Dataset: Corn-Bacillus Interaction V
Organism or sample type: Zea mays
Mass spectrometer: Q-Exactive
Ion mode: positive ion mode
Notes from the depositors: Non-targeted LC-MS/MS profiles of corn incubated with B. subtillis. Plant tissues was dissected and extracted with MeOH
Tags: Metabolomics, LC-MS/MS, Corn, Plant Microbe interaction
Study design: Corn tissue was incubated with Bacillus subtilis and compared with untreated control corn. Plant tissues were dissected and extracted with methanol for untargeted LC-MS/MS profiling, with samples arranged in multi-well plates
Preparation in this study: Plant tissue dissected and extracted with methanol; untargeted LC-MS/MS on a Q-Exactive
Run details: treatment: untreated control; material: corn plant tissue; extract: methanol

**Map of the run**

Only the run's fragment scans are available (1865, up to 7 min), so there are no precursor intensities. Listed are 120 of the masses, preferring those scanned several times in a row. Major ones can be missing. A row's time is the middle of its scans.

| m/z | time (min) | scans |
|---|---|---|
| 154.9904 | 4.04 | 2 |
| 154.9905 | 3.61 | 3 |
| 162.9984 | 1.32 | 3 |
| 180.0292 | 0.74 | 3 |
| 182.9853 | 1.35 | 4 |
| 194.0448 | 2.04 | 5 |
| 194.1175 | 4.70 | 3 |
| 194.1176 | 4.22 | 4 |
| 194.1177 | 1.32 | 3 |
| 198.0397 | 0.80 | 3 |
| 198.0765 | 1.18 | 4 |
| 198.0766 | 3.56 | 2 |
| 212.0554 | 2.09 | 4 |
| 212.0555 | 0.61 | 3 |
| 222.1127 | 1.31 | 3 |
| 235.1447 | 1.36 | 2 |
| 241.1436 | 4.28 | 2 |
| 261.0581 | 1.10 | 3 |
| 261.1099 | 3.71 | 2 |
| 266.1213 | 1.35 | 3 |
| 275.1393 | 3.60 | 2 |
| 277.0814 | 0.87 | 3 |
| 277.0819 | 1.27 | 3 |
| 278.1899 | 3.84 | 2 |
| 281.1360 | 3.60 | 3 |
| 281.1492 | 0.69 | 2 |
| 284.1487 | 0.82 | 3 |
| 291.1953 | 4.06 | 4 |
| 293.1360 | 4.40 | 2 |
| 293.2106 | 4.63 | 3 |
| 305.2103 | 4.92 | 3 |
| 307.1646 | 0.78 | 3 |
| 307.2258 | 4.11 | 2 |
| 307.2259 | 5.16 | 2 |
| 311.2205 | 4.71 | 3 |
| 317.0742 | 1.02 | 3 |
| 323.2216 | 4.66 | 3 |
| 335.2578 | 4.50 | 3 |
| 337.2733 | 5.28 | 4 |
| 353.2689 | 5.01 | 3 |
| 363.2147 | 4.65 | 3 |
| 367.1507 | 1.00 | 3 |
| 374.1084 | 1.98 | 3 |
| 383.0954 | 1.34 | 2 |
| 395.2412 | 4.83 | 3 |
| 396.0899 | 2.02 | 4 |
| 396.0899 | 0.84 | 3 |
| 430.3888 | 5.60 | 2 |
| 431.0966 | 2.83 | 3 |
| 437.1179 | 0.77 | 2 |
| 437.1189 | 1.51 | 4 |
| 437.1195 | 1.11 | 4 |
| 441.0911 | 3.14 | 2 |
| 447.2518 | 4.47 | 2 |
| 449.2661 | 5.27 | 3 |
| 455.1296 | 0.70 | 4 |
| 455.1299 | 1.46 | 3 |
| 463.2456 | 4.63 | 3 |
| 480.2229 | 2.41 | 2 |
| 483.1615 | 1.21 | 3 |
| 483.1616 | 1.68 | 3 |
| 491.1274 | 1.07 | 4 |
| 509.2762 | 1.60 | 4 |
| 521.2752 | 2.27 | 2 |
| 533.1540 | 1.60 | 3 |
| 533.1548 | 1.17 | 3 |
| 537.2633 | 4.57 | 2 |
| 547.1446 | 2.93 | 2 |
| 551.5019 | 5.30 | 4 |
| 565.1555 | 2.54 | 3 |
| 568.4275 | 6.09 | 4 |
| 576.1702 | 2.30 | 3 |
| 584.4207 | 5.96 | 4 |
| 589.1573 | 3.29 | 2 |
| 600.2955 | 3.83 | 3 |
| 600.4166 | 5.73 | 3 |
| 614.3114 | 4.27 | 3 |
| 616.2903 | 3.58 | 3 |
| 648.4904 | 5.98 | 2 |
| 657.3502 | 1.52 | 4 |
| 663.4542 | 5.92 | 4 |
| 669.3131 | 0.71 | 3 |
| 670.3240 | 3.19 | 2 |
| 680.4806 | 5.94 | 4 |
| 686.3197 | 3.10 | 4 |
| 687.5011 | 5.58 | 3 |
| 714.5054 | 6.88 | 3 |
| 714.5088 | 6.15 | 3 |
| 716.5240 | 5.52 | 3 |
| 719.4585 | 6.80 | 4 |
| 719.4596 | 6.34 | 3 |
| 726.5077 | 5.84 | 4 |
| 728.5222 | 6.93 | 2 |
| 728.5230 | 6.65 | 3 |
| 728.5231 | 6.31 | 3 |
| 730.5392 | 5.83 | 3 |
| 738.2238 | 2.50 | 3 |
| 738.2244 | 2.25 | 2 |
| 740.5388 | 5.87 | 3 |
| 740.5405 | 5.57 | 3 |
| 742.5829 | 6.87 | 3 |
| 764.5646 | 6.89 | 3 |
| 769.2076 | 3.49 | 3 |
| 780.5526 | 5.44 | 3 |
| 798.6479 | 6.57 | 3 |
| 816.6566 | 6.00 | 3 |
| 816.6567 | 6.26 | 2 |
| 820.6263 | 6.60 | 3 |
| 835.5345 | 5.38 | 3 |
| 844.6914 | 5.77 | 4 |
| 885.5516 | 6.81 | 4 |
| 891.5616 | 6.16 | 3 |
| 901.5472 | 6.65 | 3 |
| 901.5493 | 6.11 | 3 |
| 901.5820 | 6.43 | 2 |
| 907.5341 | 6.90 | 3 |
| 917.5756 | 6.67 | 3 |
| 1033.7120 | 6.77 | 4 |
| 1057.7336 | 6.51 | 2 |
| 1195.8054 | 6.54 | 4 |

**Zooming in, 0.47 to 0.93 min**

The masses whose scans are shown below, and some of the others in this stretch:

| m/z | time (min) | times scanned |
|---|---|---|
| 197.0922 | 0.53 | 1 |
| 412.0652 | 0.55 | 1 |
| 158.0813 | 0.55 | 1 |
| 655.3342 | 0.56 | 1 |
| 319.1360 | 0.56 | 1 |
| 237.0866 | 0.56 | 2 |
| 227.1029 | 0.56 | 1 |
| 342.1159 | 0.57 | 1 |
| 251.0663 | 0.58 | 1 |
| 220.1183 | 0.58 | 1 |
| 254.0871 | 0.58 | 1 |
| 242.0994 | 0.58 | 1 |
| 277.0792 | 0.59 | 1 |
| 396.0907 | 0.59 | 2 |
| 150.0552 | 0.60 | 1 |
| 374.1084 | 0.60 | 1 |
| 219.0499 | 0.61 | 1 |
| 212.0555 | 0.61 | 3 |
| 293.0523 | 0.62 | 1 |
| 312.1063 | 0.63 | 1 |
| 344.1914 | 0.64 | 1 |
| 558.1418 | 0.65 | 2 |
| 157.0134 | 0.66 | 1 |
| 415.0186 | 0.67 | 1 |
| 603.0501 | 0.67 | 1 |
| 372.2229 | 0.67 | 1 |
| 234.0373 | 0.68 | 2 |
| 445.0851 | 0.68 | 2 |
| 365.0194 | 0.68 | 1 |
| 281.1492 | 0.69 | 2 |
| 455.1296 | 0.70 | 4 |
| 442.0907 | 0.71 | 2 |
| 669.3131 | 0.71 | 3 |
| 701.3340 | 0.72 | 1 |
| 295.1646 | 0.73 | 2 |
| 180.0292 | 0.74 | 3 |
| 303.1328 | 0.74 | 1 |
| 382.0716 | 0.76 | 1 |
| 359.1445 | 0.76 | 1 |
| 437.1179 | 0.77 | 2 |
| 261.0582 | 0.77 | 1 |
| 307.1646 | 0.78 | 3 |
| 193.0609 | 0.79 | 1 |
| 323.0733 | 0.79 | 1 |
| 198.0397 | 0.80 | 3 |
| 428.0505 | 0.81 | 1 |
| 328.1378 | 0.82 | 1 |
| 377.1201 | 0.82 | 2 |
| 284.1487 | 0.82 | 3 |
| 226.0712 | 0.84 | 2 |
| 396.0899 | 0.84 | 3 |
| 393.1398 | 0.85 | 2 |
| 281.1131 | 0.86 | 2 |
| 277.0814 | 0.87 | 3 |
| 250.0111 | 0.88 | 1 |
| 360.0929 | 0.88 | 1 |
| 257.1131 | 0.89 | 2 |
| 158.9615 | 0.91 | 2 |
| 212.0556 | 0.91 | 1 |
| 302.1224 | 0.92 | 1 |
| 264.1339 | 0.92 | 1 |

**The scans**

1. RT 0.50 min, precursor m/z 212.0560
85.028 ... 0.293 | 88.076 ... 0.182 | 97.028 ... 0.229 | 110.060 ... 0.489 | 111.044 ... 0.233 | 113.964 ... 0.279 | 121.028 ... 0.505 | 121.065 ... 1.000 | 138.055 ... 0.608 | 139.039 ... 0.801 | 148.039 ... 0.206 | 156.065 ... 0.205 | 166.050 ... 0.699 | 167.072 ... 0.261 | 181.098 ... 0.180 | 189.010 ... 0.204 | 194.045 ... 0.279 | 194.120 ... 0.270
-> Likely formula C9H9NO5 ([M+H]+, ion C9H10NO5+). (p = 0.90).
Annotated peaks: 194.045 = C9H8NO4+ (loss of H2O); 166.050 = C8H8NO3+ (loss of CH2O2); 156.065 = C7H10NO3+ (loss of C2O2); 148.039 = C8H6NO2+ (loss of CH2O2 + H2O); 139.039 = C7H7O3+ (loss of C2H3NO2); 138.055 = C7H8NO2+ (loss of C2H2O3); 121.065 = C8H9O+ (loss of CHNO4); 121.028 = C7H5O2+ (loss of C2H5NO3); 111.044 = C6H7O2+; 110.060 = C6H8NO+; 97.028 = C5H5O2+; 85.028 = C4H5O2+

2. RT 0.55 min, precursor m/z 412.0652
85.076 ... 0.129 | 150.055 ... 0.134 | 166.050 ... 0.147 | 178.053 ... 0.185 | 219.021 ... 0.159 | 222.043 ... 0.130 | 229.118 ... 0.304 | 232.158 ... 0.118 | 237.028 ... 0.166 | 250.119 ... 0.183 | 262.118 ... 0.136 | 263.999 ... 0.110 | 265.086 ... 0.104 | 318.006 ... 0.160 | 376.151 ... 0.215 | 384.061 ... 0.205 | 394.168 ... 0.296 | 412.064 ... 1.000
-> By mass alone: 85.076 C4H9N2+.

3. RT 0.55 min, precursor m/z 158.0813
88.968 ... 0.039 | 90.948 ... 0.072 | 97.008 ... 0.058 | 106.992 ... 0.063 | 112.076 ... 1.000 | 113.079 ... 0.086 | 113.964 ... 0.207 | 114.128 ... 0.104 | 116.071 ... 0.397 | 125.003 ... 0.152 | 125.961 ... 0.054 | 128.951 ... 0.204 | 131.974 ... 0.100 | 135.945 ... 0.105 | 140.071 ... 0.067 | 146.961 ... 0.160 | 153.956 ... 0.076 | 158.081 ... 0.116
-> [M+H]+ of C7H11NO3; a weak lead is N-acetylproline, CC(=O)N1CCCC1C(=O)O or something close to it. (p = 0.52).
Chance of each structure for C7H11NO3 [M+H]+: N-acetylproline, CC(=O)N1CCCC1C(=O)O: 49%; something else: 51%
Annotated peaks: 158.081 = C7H12NO3+ precursor; 140.071 = C7H10NO2+ (loss of H2O); 116.071 = C5H10NO2+ (loss of C2H2O); 112.076 = C6H10NO+ (loss of CH2O2)

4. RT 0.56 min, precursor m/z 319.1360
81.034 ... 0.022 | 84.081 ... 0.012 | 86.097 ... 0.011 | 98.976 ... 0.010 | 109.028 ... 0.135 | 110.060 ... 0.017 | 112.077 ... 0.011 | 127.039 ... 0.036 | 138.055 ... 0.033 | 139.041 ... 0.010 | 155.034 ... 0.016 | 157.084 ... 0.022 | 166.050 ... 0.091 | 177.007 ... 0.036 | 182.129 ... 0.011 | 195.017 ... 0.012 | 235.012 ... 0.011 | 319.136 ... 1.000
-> Best ion formula, uncertain: C12H24NaO8+. (p = 0.63).
Annotated peaks: 319.136 = C12H24NaO8+ precursor; 157.084 = C6H14NaO3+; 155.034 = C7H7O4+; 127.039 = C6H7O3+; 109.028 = C6H5O2+; 81.034 = C5H5O+

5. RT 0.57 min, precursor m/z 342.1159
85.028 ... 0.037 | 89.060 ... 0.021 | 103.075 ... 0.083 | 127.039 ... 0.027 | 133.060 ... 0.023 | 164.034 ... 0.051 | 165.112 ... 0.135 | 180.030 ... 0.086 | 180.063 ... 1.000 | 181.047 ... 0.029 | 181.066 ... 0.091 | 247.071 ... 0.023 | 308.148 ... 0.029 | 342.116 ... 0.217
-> Likely formula C13H21NO8 ([M+Na]+, ion C13H21NNaO8+). (p = 0.82).
Annotated peaks: 342.116 = C13H21NNaO8+ precursor; 180.063 = C7H11NNaO3+; 180.030 = C8H6NO4+; 165.112 = C7H17O4+; 164.034 = C8H6NO3+; 103.075 = C5H11O2+

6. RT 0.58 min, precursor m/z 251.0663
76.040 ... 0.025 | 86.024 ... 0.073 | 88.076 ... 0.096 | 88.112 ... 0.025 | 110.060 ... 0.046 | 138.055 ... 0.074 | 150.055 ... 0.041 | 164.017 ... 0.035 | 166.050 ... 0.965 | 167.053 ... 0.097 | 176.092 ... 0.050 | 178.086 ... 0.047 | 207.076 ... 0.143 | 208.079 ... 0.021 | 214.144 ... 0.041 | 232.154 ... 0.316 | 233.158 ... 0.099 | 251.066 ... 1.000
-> Precursor loses CO2 to 207.076. By mass alone: 86.024 C3H4NO2+.

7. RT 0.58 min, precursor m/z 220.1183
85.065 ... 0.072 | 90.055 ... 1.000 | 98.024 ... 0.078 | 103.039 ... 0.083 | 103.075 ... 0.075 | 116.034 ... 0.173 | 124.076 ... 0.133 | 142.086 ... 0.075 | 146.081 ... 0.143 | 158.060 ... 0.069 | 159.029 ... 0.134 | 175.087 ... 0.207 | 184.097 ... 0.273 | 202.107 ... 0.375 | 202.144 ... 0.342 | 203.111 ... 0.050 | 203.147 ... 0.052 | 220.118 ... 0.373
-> [M+H]+ of C9H17NO5, probably pantothenic acid, CC(C)(CO)C(O)C(=O)NCCC(=O)O. (p = 0.83).
Chance of each structure for C9H17NO5 [M+H]+: pantothenic acid, CC(C)(CO)C(O)C(=O)NCCC(=O)O: 83%; something else: 17%
Annotated peaks: 220.118 = C9H18NO5+ precursor; 202.107 = C9H16NO4+ (loss of H2O); 184.097 = C9H14NO3+ (loss of 2 H2O); 146.081 = C6H12NO3+ (loss of C3H6O2); 142.086 = C7H12NO2+ (loss of C2H6O3); 124.076 = C7H10NO+; 116.034 = C4H6NO3+; 103.075 = C5H11O2+; 103.039 = C4H7O3+; 98.024 = C4H4NO2+; 90.055 = C3H8NO2+; 85.065 = C5H9O+

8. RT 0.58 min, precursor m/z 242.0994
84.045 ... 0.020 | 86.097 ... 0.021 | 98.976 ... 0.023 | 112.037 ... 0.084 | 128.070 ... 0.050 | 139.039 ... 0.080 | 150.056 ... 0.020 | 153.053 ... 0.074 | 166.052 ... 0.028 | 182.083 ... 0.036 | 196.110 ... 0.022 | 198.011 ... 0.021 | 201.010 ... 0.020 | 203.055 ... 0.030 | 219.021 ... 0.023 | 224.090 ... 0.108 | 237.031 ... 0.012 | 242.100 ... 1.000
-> Comes out with scan 7, and the two masses fit one molecule, C9H17NO5, as [M+H]+ there and [M+Na]+ here. [M+Na]+ of C9H17NO5; best candidate, uncertain: pantothenic acid, CC(C)(CO)C(O)C(=O)NCCC(=O)O. (p = 0.58).
Chance of each structure for C9H17NO5 [M+Na]+: pantothenic acid, CC(C)(CO)C(O)C(=O)NCCC(=O)O: 58%; something else: 42%
Annotated peaks: 242.100 = C9H17NNaO5+ precursor; 224.090 = C9H15NNaO4+ (loss of H2O); 153.053 = C6H10NaO3+ (loss of C3H7NO2); 139.039 = C7H7O3+; 128.070 = C6H10NO2+; 112.037 = C3H7NNaO2+; 86.097 = C5H12N+; 84.045 = C4H6NO+

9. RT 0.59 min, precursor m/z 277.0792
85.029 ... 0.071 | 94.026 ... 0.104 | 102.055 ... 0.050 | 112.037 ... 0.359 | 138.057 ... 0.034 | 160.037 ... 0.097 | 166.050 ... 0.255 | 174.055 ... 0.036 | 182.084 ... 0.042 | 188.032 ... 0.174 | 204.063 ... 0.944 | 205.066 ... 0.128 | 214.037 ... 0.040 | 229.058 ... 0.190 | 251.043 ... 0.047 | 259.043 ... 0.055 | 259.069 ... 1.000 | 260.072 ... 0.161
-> Precursor loses H2O to 259.069. By mass alone: 85.029 C4H5O2+. Formula candidates: C11H14N2NaO5+ 0.10; C11H12F3N2O3+ 0.10.

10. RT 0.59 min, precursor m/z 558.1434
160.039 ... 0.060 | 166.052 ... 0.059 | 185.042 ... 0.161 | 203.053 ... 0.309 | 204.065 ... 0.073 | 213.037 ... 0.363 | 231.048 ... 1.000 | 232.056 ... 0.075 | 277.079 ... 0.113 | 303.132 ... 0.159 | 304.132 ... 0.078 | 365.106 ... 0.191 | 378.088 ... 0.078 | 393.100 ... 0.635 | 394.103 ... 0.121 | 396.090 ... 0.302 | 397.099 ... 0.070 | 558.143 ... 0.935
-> Likely formula C21H29NO15 ([M+Na]+, ion C21H29NNaO15+). (p = 0.76).
Annotated peaks: 558.143 = C21H29NNaO15+ precursor; 397.099 = C14H21O13+; 396.090 = C15H19NNaO10+; 378.088 = C10H20NO14+; 303.132 = C13H21NO7+•; 277.079 = C10H15NO8+•; 231.048 = C7H12NaO7+; 213.037 = C7H10NaO6+; 204.065 = C11H10NO3+; 203.053 = C6H12NaO6+; 185.042 = C6H10NaO5+; 160.039 = C9H6NO2+

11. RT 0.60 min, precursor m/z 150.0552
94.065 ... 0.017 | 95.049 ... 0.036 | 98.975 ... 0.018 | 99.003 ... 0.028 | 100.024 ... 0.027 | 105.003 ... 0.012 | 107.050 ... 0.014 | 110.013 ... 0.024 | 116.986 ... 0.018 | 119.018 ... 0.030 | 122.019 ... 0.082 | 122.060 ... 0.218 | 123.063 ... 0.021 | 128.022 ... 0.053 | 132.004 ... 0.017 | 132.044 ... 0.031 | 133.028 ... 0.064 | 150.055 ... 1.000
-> Best ion formula, uncertain: C8H8NO2+. May be an in-source fragment. (p = 0.81).
Annotated peaks: 150.055 = C8H8NO2+ precursor; 133.028 = C8H5O2+ (loss of NH3); 132.044 = C8H6NO+ (loss of H2O); 122.060 = C7H8NO+ (loss of CO); 95.049 = C6H7O+ (loss of C2HNO); 94.065 = C6H8N+ (loss of C2O2)

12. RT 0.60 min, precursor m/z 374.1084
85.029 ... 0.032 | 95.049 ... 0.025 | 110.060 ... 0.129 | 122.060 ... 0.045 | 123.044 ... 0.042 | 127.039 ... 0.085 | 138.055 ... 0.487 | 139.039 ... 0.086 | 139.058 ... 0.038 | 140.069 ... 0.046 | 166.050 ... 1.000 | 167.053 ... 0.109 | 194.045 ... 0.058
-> Likely DIMBOA + O-Hex, COc1ccc2c(c1)OC(OC1OC(CO)C(O)C(O)C1O)C(=O)N2O or a close isomer (C15H19NO10, [M+H]+). (p = 0.72).
Annotated peaks: 194.045 = C9H8NO4+; 166.050 = C8H8NO3+; 139.039 = C7H7O3+; 138.055 = C7H8NO2+; 127.039 = C6H7O3+; 123.044 = C7H7O2+; 122.060 = C7H8NO+; 110.060 = C6H8NO+

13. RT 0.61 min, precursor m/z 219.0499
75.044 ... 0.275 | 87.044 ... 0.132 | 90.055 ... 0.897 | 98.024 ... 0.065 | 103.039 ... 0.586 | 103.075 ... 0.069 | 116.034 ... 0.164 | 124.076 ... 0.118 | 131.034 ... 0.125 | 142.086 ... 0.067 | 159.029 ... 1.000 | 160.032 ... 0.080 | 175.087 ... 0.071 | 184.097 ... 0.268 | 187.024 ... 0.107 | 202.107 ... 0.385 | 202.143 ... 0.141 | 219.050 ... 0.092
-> Likely formula C8H10O7 ([M+H]+, ion C8H11O7+). This scan alone may not settle the call. (p = 0.72).
Annotated peaks: 219.050 = C8H11O7+ precursor; 187.024 = C7H7O6+ (loss of CH4O); 159.029 = C6H7O5+ (loss of C2H4O2); 131.034 = C5H7O4+ (loss of C3H4O3); 103.075 = C5H11O2+; 103.039 = C4H7O3+; 87.044 = C4H7O2+; 75.044 = C3H7O2+

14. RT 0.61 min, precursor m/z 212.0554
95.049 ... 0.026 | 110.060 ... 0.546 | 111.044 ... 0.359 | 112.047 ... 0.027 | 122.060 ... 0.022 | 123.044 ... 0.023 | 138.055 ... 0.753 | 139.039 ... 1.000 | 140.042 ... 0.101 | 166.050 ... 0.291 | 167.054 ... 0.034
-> [M+H]+ of C9H9NO5, probably DIMBOA, COc1ccc2c(c1)OC(O)C(=O)N2O. (p = 0.74).
Chance of each structure for C9H9NO5 [M+H]+: DIMBOA, COc1ccc2c(c1)OC(O)C(=O)N2O: 74%; 2,5-dihydroxy-7-methoxy-4H-1,4-benzoxazin-3-one, COc1cc(O)c2c(c1)OC(O)C(=O)N2: 3%; something else: 23%
Annotated peaks: 166.050 = C8H8NO3+ (loss of CH2O2); 139.039 = C7H7O3+ (loss of C2H3NO2); 138.055 = C7H8NO2+ (loss of C2H2O3); 111.044 = C6H7O2+; 110.060 = C6H8NO+

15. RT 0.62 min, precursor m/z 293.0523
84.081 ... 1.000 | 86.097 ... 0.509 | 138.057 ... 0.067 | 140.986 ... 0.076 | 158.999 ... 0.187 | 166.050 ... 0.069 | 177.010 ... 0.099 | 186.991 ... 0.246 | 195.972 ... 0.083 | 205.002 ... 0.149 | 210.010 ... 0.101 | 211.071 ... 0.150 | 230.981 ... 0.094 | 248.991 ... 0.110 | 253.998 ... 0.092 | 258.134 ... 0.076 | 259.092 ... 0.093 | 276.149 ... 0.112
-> By mass alone: 86.097 C5H12N+, 84.081 C5H10N+. Possible markers: 86.097 (leucine or isoleucine immonium), 84.081 (lysine or pipecolate immonium).

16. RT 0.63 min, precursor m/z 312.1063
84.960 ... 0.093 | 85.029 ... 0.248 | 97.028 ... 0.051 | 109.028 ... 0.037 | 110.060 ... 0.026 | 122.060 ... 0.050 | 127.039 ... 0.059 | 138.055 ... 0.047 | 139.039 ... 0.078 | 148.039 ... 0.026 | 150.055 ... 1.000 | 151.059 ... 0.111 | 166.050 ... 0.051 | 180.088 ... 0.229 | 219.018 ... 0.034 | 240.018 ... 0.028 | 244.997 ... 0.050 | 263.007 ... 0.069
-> Best ion formula, uncertain: C14H18NO7+. (p = 0.72).
Annotated peaks: 166.050 = C8H8NO3+; 150.055 = C8H8NO2+; 139.039 = C7H7O3+; 138.055 = C7H8NO2+; 127.039 = C6H7O3+; 122.060 = C7H8NO+; 97.028 = C5H5O2+; 85.029 = C4H5O2+

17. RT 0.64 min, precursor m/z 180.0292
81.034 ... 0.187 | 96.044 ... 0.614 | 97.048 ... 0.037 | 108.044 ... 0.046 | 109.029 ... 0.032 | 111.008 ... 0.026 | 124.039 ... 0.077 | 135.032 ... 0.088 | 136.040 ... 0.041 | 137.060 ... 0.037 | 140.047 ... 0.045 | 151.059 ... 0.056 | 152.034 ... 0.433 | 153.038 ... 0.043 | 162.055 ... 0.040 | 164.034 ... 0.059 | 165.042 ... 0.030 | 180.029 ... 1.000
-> Composition C8H6NO4+; not identified further. May be an in-source fragment. (p = 0.99).
Annotated peaks: 180.029 = C8H6NO4+ precursor; 152.034 = C7H6NO3+ (loss of CO); 136.040 = C7H6NO2+ (loss of CO2); 135.032 = C7H5NO2+•; 124.039 = C6H6NO2+ (loss of C2O2); 111.008 = C5H3O3+ (loss of C3H3NO); 109.029 = C6H5O2+ (loss of C2HNO2); 108.044 = C6H6NO+ (loss of C2O3); 96.044 = C5H6NO+ (loss of C3O3); 81.034 = C5H5O+ (loss of C3HNO3)

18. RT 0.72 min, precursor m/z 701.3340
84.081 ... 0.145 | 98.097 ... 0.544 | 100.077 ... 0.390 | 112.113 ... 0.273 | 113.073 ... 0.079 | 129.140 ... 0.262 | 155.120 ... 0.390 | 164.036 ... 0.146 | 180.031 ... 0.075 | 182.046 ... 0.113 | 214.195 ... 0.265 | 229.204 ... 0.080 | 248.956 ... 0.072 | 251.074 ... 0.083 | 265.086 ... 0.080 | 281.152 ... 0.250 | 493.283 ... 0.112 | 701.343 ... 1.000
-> By mass alone: 100.077 C5H10NO+, 98.097 C6H12N+, 84.081 C5H10N+. Possible markers: 84.081 (lysine or pipecolate immonium).

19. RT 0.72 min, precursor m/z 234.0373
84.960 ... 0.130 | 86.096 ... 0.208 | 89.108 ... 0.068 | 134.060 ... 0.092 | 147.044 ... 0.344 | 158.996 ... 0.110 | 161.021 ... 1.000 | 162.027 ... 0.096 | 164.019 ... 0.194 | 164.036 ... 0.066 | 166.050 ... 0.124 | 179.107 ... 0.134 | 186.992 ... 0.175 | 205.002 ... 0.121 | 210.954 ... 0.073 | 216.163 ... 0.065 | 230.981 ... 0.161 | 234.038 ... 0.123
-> Elutes with scan 14, and together they fit one molecule, C9H9NO5, as [M+H]+ there and [M+Na]+ here. So this ion is probably C9H9NNaO5+.
Annotated peaks: 234.038 = C9H9NNaO5+ precursor; 166.050 = C8H8NO3+ (loss of CHNaO2); 161.021 = C7H6NaO3+ (loss of C2H3NO2); 147.044 = C9H7O2+ (loss of H2NNaO3)

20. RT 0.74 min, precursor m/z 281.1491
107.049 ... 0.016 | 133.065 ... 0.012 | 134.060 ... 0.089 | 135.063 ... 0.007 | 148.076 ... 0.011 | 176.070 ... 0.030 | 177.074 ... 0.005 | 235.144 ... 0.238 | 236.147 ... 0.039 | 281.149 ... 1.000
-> Best ion formula, uncertain: C14H21N2O4+. (p = 0.90). Likely class: Carboxylic acids and derivatives.
Annotated peaks: 281.149 = C14H21N2O4+ precursor; 235.144 = C13H19N2O2+ (loss of CH2O2); 176.070 = C10H10NO2+; 148.076 = C9H10NO+; 134.060 = C8H8NO+; 133.065 = C9H9O+; 107.049 = C7H7O+

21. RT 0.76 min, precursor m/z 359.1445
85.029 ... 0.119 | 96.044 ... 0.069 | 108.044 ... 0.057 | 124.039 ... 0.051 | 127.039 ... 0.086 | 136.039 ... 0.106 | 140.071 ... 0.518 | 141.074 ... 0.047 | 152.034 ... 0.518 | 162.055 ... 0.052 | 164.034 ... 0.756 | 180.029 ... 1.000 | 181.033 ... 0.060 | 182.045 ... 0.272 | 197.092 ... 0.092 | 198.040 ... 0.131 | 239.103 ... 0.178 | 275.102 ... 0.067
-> Best ion formula, uncertain: C15H23N2O8+. (p = 0.63).
Annotated peaks: 275.102 = C14H15N2O4+; 239.103 = C11H15N2O4+; 198.040 = C8H8NO5+; 197.092 = C9H13N2O3+; 182.045 = C8H8NO4+; 180.029 = C8H6NO4+; 164.034 = C8H6NO3+; 162.055 = C9H8NO2+; 152.034 = C7H6NO3+; 140.071 = C7H10NO2+; 136.039 = C7H6NO2+; 127.039 = C6H7O3+; 124.039 = C6H6NO2+; 108.044 = C6H6NO+; 96.044 = C5H6NO+; 85.029 = C4H5O2+

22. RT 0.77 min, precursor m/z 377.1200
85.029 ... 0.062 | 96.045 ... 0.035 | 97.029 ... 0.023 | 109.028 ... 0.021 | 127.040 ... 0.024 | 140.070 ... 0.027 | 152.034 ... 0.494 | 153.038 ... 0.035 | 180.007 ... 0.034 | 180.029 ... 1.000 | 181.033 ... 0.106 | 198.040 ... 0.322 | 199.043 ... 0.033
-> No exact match. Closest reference: HMBOA + O-Hex, COc1ccc2c(c1)OC(OC1OC(CO)C(O)C(O)C1O)C(=O)N2 ([M+NH4]+ 375.1398), shifted by +1.9793 (+O -CH2). That gives C14H17NO10 ([M+NH4]+). The formula is firmer than the structure.
Annotated peaks: 198.040 = C8H8NO5+; 180.029 = C8H6NO4+; 152.034 = C7H6NO3+; 97.029 = C5H5O2+; 85.029 = C4H5O2+

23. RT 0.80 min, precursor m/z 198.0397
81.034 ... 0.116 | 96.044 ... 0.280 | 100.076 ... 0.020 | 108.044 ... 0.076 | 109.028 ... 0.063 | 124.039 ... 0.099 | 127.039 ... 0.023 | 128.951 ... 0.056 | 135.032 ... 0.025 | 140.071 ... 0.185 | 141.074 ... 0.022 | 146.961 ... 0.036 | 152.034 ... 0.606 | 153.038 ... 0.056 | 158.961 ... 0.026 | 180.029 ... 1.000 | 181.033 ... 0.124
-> Composition C8H8NO5+; not identified further. (p = 1.00).
Annotated peaks: 180.029 = C8H6NO4+ (loss of H2O); 152.034 = C7H6NO3+ (loss of CH2O2); 124.039 = C6H6NO2+ (loss of C2H2O3); 109.028 = C6H5O2+ (loss of C2H3NO3); 108.044 = C6H6NO+ (loss of C2H2O4); 96.044 = C5H6NO+; 81.034 = C5H5O+

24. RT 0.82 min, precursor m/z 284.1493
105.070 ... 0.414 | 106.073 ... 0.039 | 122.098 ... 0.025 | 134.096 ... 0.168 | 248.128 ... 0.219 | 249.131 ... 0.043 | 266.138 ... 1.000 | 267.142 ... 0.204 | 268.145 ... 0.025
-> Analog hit: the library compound | OCC(O)C(O)C(O)C(CO)NCCc1ccccc1 | [M+H]+ | delta -2.0157 | -H2. That gives C14H21NO5 ([M+H]+). Likely change: two fewer hydrogens (one more ring or double bond). The scaffold is a hypothesis.
Annotated peaks: 266.138 = C14H20NO4+ (loss of H2O); 248.128 = C14H18NO3+ (loss of 2 H2O); 134.096 = C9H12N+; 105.070 = C8H9+

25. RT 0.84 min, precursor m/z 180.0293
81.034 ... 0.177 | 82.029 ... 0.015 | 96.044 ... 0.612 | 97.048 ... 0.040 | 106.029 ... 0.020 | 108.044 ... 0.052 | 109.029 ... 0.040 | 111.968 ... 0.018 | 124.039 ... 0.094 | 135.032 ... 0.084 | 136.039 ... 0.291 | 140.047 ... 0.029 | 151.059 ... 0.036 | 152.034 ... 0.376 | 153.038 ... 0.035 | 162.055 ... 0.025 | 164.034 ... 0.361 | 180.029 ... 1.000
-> Composition C8H6NO4+; not identified further. (p = 0.98).
Chance of each structure: 7-hydroxy-4H-1,4-benzoxazine-2,3-dione, O=c1[nH]c2ccc(O)cc2oc1=O as [M+H]+: 9%; TRIBOA, O=C1C(O)Oc2cc(O)ccc2N1O as [M+H-H2O]+: 6%; something else: 85%
Annotated peaks: 180.029 = C8H6NO4+ precursor; 152.034 = C7H6NO3+ (loss of CO); 136.039 = C7H6NO2+ (loss of CO2); 135.032 = C7H5NO2+•; 124.039 = C6H6NO2+ (loss of C2O2); 109.029 = C6H5O2+ (loss of C2HNO2); 108.044 = C6H6NO+ (loss of C2O3); 96.044 = C5H6NO+ (loss of C3O3); 81.034 = C5H5O+ (loss of C3HNO3)

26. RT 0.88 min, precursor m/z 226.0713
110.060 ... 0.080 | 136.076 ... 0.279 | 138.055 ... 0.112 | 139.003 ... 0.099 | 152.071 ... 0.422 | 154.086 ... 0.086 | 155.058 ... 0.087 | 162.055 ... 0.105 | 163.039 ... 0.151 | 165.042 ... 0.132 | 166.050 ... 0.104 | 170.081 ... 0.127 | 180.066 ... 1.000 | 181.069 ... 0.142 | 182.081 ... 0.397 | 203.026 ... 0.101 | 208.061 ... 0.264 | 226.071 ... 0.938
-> Likely formula C10H11NO5 ([M+H]+, ion C10H12NO5+). (p = 0.90).
Annotated peaks: 226.071 = C10H12NO5+ precursor; 208.061 = C10H10NO4+ (loss of H2O); 182.081 = C9H12NO3+ (loss of CO2); 180.066 = C9H10NO3+ (loss of CH2O2); 170.081 = C8H12NO3+ (loss of C2O2); 166.050 = C8H8NO3+ (loss of C2H4O2); 165.042 = C8H7NO3+•; 163.039 = C9H7O3+ (loss of CH5NO2); 162.055 = C9H8NO2+ (loss of CH2O2 + H2O); 154.086 = C8H12NO2+ (loss of C2O3); 152.071 = C8H10NO2+ (loss of C2H2O3); 138.055 = C7H8NO2+ (loss of C3H4O3); 136.076 = C8H10NO+ (loss of C2H2O4); 110.060 = C6H8NO+

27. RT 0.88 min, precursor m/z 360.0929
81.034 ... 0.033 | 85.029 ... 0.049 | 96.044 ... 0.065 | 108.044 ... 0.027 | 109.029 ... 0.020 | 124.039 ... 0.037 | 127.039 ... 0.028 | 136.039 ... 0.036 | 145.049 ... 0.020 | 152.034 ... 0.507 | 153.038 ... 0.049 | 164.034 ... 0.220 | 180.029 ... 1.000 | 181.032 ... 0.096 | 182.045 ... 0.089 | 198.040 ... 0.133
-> Elutes with scan 22, and the two masses fit one molecule, C14H17NO10, as [M+NH4]+ there and [M+H]+ here. [M+H]+ of C14H17NO10; a weak lead is TRIBOA-glucoside, O=C1C(OC2OC(CO)C(O)C(O)C2O)Oc2cc(O)ccc2N1O or something close to it. (p = 0.54).
Annotated peaks: 198.040 = C8H8NO5+; 182.045 = C8H8NO4+; 180.029 = C8H6NO4+; 164.034 = C8H6NO3+; 152.034 = C7H6NO3+; 96.044 = C5H6NO+; 85.029 = C4H5O2+

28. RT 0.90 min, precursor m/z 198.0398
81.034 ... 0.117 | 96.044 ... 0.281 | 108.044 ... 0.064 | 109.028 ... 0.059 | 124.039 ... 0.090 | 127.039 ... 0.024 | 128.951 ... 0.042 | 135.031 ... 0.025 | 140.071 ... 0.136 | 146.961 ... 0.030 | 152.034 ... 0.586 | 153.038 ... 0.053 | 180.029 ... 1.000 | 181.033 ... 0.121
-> Composition C8H8NO5+; not identified further. (p = 1.00).
Annotated peaks: 180.029 = C8H6NO4+ (loss of H2O); 152.034 = C7H6NO3+ (loss of CH2O2); 124.039 = C6H6NO2+ (loss of C2H2O3); 109.028 = C6H5O2+ (loss of C2H3NO3); 108.044 = C6H6NO+ (loss of C2H2O4); 96.044 = C5H6NO+; 81.034 = C5H5O+

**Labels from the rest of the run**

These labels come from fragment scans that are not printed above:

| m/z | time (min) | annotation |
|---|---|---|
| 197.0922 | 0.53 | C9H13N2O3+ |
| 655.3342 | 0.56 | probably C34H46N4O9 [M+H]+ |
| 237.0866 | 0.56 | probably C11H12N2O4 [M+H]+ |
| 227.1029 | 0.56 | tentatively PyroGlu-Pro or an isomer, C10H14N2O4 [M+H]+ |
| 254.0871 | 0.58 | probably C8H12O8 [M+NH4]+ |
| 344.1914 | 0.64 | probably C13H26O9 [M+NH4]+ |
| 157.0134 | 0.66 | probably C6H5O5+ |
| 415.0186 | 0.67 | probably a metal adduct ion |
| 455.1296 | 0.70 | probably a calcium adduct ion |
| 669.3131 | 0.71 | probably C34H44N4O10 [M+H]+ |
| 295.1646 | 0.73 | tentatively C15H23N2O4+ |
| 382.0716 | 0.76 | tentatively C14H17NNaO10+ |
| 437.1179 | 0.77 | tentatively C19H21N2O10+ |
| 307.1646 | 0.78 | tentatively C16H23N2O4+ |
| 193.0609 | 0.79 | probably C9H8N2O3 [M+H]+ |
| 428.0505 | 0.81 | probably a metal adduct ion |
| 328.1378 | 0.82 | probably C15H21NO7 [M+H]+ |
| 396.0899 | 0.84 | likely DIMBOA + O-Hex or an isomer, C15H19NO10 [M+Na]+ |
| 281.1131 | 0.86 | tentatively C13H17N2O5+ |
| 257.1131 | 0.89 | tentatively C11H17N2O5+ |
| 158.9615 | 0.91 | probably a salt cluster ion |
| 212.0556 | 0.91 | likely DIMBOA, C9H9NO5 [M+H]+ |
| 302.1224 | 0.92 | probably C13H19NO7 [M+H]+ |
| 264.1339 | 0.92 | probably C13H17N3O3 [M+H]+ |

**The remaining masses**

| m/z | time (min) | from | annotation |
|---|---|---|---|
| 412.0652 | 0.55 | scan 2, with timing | probably [M+K]+ of the molecule that gives 374.1084 (likely DIMBOA + O-Hex or an isomer) |
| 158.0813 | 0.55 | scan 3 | tentatively N-acetylproline or an isomer, C7H11NO3 [M+H]+ |
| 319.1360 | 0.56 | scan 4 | tentatively C12H24NaO8+ |
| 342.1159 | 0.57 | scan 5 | probably C13H21NO8 [M+Na]+ |
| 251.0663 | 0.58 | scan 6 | unassigned |
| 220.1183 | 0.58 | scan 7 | likely pantothenic acid, C9H17NO5 [M+H]+ |
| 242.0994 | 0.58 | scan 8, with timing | probably [M+Na]+ of the molecule that gives 220.1183 (likely pantothenic acid) |
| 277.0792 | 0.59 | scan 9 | unassigned |
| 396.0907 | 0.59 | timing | probably [M+Na]+ of the molecule that gives 374.1084 (likely DIMBOA + O-Hex or an isomer) |
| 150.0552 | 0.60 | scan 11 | tentatively C8H8NO2+ |
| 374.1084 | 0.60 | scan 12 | likely DIMBOA + O-Hex or an isomer, C15H19NO10 [M+H]+ |
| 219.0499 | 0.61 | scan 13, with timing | probably [M+H-H2O]+ of the molecule that gives 254.0871 (C8H12O8) |
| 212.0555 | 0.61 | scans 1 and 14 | likely DIMBOA, C9H9NO5 [M+H]+ |
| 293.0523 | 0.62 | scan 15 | unassigned |
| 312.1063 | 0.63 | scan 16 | tentatively C14H18NO7+ |
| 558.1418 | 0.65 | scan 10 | probably C21H29NO15 [M+Na]+ |
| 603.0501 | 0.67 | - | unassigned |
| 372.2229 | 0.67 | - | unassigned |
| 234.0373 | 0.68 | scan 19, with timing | probably [M+Na]+ of the molecule that gives 212.0555 (likely DIMBOA) |
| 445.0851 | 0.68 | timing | probably [2M+Na]+ of the molecule that gives 212.0555 (likely DIMBOA) |
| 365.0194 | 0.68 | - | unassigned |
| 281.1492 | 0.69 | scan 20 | tentatively C14H21N2O4+ |
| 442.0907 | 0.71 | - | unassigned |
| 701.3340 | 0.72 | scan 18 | unassigned |
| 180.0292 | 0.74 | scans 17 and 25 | C8H6NO4+ |
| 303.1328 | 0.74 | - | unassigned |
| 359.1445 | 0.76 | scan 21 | tentatively C15H23N2O8+ |
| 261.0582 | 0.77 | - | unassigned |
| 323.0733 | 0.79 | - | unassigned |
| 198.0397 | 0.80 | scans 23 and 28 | C8H8NO5+ |
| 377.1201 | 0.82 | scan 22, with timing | probably [M+NH4]+ of the molecule that gives 360.0929 (tentatively TRIBOA-glucoside or an isomer) |
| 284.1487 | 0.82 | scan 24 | probably C14H21NO5 [M+H]+ |
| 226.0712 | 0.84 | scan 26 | probably C10H11NO5 [M+H]+ |
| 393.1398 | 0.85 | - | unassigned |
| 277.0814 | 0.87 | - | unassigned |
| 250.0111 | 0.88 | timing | probably [M+K]+ of the molecule that gives 212.0556 (likely DIMBOA) |
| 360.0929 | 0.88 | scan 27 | tentatively TRIBOA-glucoside or an isomer, C14H17NO10 [M+H]+ |

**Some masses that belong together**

- At 0.58 min, 2 masses probably come from one molecule, likely pantothenic acid (C9H17NO5): 220.1183 [M+H]+ and 242.0994 [M+Na]+.
- At 0.58 min, 2 masses probably come from one molecule, C8H12O8: 254.0871 [M+NH4]+ and 219.0499 [M+H-H2O]+.
- At 0.60 min, 3 masses probably come from one molecule, likely DIMBOA + O-Hex or an isomer (C15H19NO10): 374.1084 [M+H]+, 396.0907 [M+Na]+ and 412.0652 [M+K]+.
- At 0.61 min, 3 masses probably come from one molecule, likely DIMBOA (C9H9NO5): 212.0555 [M+H]+, 234.0373 [M+Na]+ and 445.0851 [2M+Na]+.
- At 0.88 min, 2 masses probably come from one molecule, tentatively TRIBOA-glucoside or an isomer (C14H17NO10): 360.0929 [M+H]+ and 377.1201 [M+NH4]+.
- At 0.91 min, 2 masses probably come from one molecule, likely DIMBOA (C9H9NO5): 212.0556 [M+H]+ and 250.0111 [M+K]+.